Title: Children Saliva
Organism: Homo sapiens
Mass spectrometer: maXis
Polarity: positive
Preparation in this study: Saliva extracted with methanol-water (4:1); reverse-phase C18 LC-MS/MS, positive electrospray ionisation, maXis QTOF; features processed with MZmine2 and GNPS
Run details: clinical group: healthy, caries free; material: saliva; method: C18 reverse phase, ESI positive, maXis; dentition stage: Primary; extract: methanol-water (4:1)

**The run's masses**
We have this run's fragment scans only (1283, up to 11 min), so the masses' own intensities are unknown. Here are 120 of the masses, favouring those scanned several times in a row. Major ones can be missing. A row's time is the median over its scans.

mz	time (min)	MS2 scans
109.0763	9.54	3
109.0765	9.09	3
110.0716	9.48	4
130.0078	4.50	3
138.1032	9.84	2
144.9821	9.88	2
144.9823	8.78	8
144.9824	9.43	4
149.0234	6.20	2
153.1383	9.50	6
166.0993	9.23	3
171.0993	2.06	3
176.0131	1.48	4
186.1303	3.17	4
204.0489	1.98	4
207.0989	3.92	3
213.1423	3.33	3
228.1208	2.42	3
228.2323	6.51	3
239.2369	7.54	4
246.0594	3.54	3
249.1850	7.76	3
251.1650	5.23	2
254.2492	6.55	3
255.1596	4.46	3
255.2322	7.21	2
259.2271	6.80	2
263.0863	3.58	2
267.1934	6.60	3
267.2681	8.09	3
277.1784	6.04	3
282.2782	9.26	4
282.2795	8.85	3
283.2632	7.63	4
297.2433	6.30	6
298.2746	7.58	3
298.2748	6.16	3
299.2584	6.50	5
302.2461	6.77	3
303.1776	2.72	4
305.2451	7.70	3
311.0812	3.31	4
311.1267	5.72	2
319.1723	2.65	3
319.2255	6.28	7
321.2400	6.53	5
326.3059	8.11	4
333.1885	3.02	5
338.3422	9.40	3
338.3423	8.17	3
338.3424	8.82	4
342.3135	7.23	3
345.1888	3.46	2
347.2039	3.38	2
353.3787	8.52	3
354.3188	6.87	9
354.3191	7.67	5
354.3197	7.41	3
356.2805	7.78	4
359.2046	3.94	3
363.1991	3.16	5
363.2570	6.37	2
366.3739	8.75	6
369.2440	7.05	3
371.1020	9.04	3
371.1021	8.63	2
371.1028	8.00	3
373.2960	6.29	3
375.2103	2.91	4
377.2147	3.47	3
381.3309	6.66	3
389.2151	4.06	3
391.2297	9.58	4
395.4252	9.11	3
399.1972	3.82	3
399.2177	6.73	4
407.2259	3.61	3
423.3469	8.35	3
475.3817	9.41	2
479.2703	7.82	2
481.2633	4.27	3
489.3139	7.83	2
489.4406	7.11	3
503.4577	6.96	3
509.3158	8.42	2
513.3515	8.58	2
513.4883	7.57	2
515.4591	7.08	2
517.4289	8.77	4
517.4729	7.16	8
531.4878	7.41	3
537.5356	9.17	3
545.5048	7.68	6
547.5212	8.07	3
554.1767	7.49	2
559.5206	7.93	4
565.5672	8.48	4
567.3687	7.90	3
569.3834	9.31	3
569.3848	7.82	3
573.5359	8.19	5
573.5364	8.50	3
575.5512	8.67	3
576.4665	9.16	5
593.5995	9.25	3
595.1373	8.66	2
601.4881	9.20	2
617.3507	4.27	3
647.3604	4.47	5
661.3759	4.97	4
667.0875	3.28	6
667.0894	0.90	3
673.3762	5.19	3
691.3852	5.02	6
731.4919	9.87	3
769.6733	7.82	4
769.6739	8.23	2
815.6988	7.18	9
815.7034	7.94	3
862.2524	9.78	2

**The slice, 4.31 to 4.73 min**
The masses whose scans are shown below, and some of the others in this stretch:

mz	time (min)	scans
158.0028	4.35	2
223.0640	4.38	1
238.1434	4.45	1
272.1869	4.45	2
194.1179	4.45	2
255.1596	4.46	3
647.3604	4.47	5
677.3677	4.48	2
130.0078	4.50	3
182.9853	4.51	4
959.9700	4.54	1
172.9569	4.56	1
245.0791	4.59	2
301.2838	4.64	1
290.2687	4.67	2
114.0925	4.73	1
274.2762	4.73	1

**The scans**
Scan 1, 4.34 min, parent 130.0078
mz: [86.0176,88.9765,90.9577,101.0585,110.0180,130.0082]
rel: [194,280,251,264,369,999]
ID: Best ion formula, uncertain: C3H4N3OS+. This scan alone may not settle the call.

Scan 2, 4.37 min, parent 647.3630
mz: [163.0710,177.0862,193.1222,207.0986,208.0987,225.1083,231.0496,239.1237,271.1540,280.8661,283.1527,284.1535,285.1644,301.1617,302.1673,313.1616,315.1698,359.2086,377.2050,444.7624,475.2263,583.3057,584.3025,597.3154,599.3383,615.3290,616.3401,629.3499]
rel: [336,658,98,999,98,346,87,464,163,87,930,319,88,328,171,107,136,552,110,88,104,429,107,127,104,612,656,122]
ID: C24H47N12O9+; most likely C24H46N12O9 as [M+H]+. No structure assigned. This scan alone may not settle the call.
Assigned peaks:
163.0710 = C5H11N2O4+
177.0862 = C6H13N2O4+
193.1222 = C12H17O2+
583.3057 = C22H39N12O7+
584.3025 = C23H40N10O8+•
599.3383 = C23H43N12O7+ (CH4O2 lost)
615.3290 = C23H43N12O8+ (CH4O lost)
616.3401 = C23H44N12O8+•
629.3499 = C24H45N12O8+ (H2O lost)
Structure candidates for C24H46N12O9 [M+H]+, most likely first:
0.45 COCN(COC)c1nc(NCOCNc2nc(N(COC)COC)nc(N(COC)COC)n2)nc(N(COC)COC)n1
0.55 not listed

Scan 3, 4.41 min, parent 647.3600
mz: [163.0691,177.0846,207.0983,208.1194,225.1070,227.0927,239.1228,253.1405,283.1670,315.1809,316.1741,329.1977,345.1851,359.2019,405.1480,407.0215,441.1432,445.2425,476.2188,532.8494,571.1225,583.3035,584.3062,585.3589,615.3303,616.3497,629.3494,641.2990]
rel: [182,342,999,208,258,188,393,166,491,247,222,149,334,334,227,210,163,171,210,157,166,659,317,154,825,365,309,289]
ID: Best ion formula, uncertain: C40H47N4O4+.
Assigned peaks:
208.1194 = C11H16N2O2+•
227.0927 = C12H11N4O+
253.1405 = C12H19N3O3+•
315.1809 = C17H23N4O2+
329.1977 = C18H25N4O2+
345.1851 = C24H25O2+
359.2019 = C25H27O2+
405.1480 = C28H21O3+
445.2425 = C32H31NO+•
476.2188 = C32H30NO3+ (C8H17N3O lost)
583.3035 = C38H39N4O2+
585.3589 = C39H45N4O+ (CH2O3 lost)
615.3303 = C39H43N4O3+ (CH4O lost)
629.3494 = C40H45N4O3+ (H2O lost)
Structure candidates for C40H46N4O4 [M+H]+, most likely first:
0.19 CCC12C=CCN3CCC4(c5ccccc5NC45OC4(CC)CC67CC(C(=O)OC)=C8Nc9ccccc9C8(CCN6C4C5C1)C7O)C32
0.81 not listed

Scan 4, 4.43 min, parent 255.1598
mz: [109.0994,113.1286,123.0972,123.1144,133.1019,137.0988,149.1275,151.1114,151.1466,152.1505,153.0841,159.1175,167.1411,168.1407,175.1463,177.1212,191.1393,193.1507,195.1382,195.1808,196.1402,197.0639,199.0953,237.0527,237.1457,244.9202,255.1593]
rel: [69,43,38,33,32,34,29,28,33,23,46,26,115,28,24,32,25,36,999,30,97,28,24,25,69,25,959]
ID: C14H23O4+; most likely C14H22O4 as [M+H]+. No structure assigned. This scan alone may not settle the call.
Assigned peaks:
195.1382 = C12H19O2+ (C2H4O2 lost)
255.1593 = C14H23O4+ (precursor)

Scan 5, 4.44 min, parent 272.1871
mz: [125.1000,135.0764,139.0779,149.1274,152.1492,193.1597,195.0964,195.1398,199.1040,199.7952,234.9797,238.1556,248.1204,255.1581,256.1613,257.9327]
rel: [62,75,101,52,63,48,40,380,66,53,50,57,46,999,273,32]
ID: Elutes with scan 4, and together they fit one molecule, C14H22O4, as [M+H]+ there and [M+NH4]+ here. The ion is then C14H26NO4+.
Assigned peaks:
193.1597 = C13H21O+ (CH5NO3 lost)
255.1581 = C14H23O4+ (NH3 lost)

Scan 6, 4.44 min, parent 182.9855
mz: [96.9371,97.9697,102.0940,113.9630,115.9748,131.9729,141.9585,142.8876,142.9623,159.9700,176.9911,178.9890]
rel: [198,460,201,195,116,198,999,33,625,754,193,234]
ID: Reads as inorganic or metal-containing ion.

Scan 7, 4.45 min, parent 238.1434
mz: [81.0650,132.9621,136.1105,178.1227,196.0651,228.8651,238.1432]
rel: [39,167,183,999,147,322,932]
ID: Best ion formula, uncertain: C13H20NO3+.
Assigned peaks:
178.1227 = C11H16NO+ (C2H4O2 lost)
238.1432 = C13H20NO3+ (precursor)

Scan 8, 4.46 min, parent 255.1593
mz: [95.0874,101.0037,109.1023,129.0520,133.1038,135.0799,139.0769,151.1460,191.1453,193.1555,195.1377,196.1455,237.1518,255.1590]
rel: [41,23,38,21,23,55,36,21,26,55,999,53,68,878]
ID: C14H23O4+; most likely C14H22O4 as [M+H]+. No structure assigned. This scan alone may not settle the call.
Assigned peaks:
135.0799 = C9H11O+ (C5H12O3 lost)
195.1377 = C12H19O2+ (C2H4O2 lost)
255.1590 = C14H23O4+ (precursor)

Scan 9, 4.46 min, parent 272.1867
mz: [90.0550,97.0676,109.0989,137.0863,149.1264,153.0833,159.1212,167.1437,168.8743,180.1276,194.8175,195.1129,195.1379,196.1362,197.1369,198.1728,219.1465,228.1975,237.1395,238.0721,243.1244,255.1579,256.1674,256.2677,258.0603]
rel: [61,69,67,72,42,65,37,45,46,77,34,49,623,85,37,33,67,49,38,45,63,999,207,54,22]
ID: Appears at about the same time as scan 4, and together they fit one molecule, C14H22O4, as [M+H]+ there and [M+NH4]+ here. That would make the ion C14H26NO4+.
Assigned peaks:
90.0550 = C3H8NO2+ (C11H18O2 lost)
167.1437 = C11H19O+ (C3H7NO3 lost)
195.1379 = C12H19O2+ (C2H7NO2 lost)
255.1579 = C14H23O4+ (NH3 lost)

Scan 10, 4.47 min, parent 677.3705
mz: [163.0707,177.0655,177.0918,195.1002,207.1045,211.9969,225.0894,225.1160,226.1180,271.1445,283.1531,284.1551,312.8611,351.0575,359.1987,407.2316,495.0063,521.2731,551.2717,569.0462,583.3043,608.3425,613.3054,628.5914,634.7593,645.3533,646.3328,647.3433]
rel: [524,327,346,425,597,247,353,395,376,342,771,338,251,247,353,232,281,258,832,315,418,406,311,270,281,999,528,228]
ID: Best ion formula, uncertain: C41H49N4O5+.
Assigned peaks:
163.0707 = C5H11N2O4+
177.0655 = C9H9N2O2+
177.0918 = C11H13O2+
207.1045 = C15H13N+•
225.1160 = C15H15NO+•
226.1180 = C10H16N3O3+
271.1445 = C16H19N2O2+
407.2316 = C25H31N2O3+
521.2731 = C29H37N4O5+ (C12H12 lost)
551.2717 = C38H35N2O2+
583.3043 = C38H39N4O2+
613.3054 = C40H41N2O4+

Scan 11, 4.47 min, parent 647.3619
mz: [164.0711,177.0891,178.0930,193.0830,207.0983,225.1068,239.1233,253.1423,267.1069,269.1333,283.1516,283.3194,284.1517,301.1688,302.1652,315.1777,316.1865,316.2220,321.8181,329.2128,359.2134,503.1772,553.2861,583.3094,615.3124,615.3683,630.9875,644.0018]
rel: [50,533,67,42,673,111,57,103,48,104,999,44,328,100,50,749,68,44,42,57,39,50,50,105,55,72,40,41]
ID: [M+H]+ of C24H46N12O9; best candidate, uncertain: COCN(COC)c1nc(NCOCNc2nc(N(COC)COC)nc(N(COC)COC)n2)nc(N(COC)COC)n1.
Assigned peaks:
164.0711 = C9H10NO2+
177.0891 = C7H9N6+
553.2861 = C22H37N10O7+
583.3094 = C22H39N12O7+
Structure candidates for C24H46N12O9 [M+H]+, most likely first:
0.54 COCN(COC)c1nc(NCOCNc2nc(N(COC)COC)nc(N(COC)COC)n2)nc(N(COC)COC)n1
0.46 not listed

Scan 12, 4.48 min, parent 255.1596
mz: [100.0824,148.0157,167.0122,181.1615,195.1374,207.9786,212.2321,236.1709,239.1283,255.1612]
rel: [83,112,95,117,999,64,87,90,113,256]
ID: C14H23O4+; most likely C14H22O4 as [M+H]+. No structure assigned. This scan alone may not settle the call.
Assigned peaks:
195.1374 = C12H19O2+ (C2H4O2 lost)
239.1283 = C13H19O4+ (CH4 lost)
255.1612 = C14H23O4+ (precursor)

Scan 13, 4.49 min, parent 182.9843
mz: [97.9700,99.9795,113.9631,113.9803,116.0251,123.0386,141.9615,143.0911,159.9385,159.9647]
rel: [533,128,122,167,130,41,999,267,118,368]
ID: Reads as inorganic or metal-containing ion. This scan alone may not settle the call.

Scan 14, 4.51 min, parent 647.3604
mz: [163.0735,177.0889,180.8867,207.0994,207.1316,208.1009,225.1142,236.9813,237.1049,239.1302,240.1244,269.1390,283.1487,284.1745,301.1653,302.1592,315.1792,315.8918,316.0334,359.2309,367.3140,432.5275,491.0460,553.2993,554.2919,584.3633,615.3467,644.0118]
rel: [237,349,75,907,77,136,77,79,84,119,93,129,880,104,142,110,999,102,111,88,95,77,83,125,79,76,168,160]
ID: [M+H]+ of C24H46N12O9; best candidate, uncertain: COCN(COC)c1nc(NCOCNc2nc(N(COC)COC)nc(N(COC)COC)n2)nc(N(COC)COC)n1. This scan alone may not settle the call.
Assigned peaks:
163.0735 = C6H7N6+
177.0889 = C7H9N6+
207.0994 = C8H11N6O+
225.1142 = C13H13N4+
284.1745 = C17H22N3O+
367.3140 = C14H39N8O3+
553.2993 = C23H39N9O7+•
Structure candidates for C24H46N12O9 [M+H]+, most likely first:
0.52 COCN(COC)c1nc(NCOCNc2nc(N(COC)COC)nc(N(COC)COC)n2)nc(N(COC)COC)n1
0.48 not listed

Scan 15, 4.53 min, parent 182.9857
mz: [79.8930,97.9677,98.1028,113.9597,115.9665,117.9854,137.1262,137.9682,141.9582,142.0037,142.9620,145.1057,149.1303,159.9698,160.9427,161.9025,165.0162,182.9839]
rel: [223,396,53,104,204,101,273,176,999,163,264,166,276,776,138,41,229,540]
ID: Reads as inorganic or metal-containing ion. This scan alone may not settle the call.

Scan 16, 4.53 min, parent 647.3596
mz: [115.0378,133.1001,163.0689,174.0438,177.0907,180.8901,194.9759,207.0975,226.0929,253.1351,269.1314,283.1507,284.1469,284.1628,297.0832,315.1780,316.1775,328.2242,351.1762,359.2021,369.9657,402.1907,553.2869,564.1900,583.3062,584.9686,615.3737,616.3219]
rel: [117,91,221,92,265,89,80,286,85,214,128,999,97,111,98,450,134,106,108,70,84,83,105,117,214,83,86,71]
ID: [M+H]+ of C24H46N12O9; best candidate, uncertain: COCN(COC)c1nc(NCOCNc2nc(N(COC)COC)nc(N(COC)COC)n2)nc(N(COC)COC)n1. This scan alone may not settle the call.
Assigned peaks:
133.1001 = C10H13+
177.0907 = C11H13O2+
316.1775 = C16H22N5O2+
553.2869 = C22H37N10O7+
583.3062 = C22H39N12O7+
Structure candidates for C24H46N12O9 [M+H]+, most likely first:
0.51 COCN(COC)c1nc(NCOCNc2nc(N(COC)COC)nc(N(COC)COC)n2)nc(N(COC)COC)n1
0.49 not listed

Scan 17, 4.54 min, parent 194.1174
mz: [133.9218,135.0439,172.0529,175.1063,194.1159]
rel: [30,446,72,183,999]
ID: Ion formula C11H16NO2+; adduct and structure open.
Assigned peaks:
135.0439 = C8H7O2+ (C3H9N lost)
194.1159 = C11H16NO2+ (precursor)

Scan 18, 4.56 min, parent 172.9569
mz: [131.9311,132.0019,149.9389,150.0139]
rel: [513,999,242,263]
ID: Reads as inorganic or metal-containing ion. This scan alone may not settle the call.

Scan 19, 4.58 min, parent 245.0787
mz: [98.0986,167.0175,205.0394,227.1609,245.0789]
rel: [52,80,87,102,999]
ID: Best ion formula, uncertain: C12H14NaO4+. This scan alone may not settle the call.

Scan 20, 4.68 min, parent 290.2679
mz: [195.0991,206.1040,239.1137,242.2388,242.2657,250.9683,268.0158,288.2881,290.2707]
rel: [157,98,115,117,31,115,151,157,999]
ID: Best ion formula, uncertain: C16H36NO3+. This scan alone may not settle the call.

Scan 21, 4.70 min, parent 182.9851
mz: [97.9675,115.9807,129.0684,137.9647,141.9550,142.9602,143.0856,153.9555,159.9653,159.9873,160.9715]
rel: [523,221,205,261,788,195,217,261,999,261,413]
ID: Reads as inorganic or metal-containing ion. This scan alone may not settle the call.

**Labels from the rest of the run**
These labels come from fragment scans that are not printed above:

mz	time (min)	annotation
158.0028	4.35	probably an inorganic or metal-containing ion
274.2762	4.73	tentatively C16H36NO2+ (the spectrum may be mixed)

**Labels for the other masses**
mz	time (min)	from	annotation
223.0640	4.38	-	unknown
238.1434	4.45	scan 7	tentatively C13H20NO3+
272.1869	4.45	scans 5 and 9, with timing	probably [M+NH4]+ of the molecule that gives 255.1596 (C14H22O4)
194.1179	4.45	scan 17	C11H16NO2+
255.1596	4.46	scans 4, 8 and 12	probably C14H22O4 [M+H]+
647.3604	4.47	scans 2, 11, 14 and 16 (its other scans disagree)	tentatively COCN(COC)c1nc(NCOCNc2nc(N(COC)COC)nc(N(COC)COC)n2)nc(N(COC)COC)n1, C24H46N12O9 [M+H]+, usually a lab contaminant
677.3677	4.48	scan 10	tentatively C41H49N4O5+
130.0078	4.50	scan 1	tentatively C3H4N3OS+
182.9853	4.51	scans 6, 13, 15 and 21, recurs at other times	probably an inorganic or metal-containing ion (perhaps background, or a peak's tail)
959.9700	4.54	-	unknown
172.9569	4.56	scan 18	probably an inorganic or metal-containing ion
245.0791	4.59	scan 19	tentatively C12H14NaO4+
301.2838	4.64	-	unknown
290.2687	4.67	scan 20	tentatively C16H36NO3+
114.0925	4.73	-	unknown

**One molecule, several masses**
- At 4.46 min, 2 masses probably come from one molecule, C14H22O4: 255.1596 [M+H]+ and 272.1869 [M+NH4]+.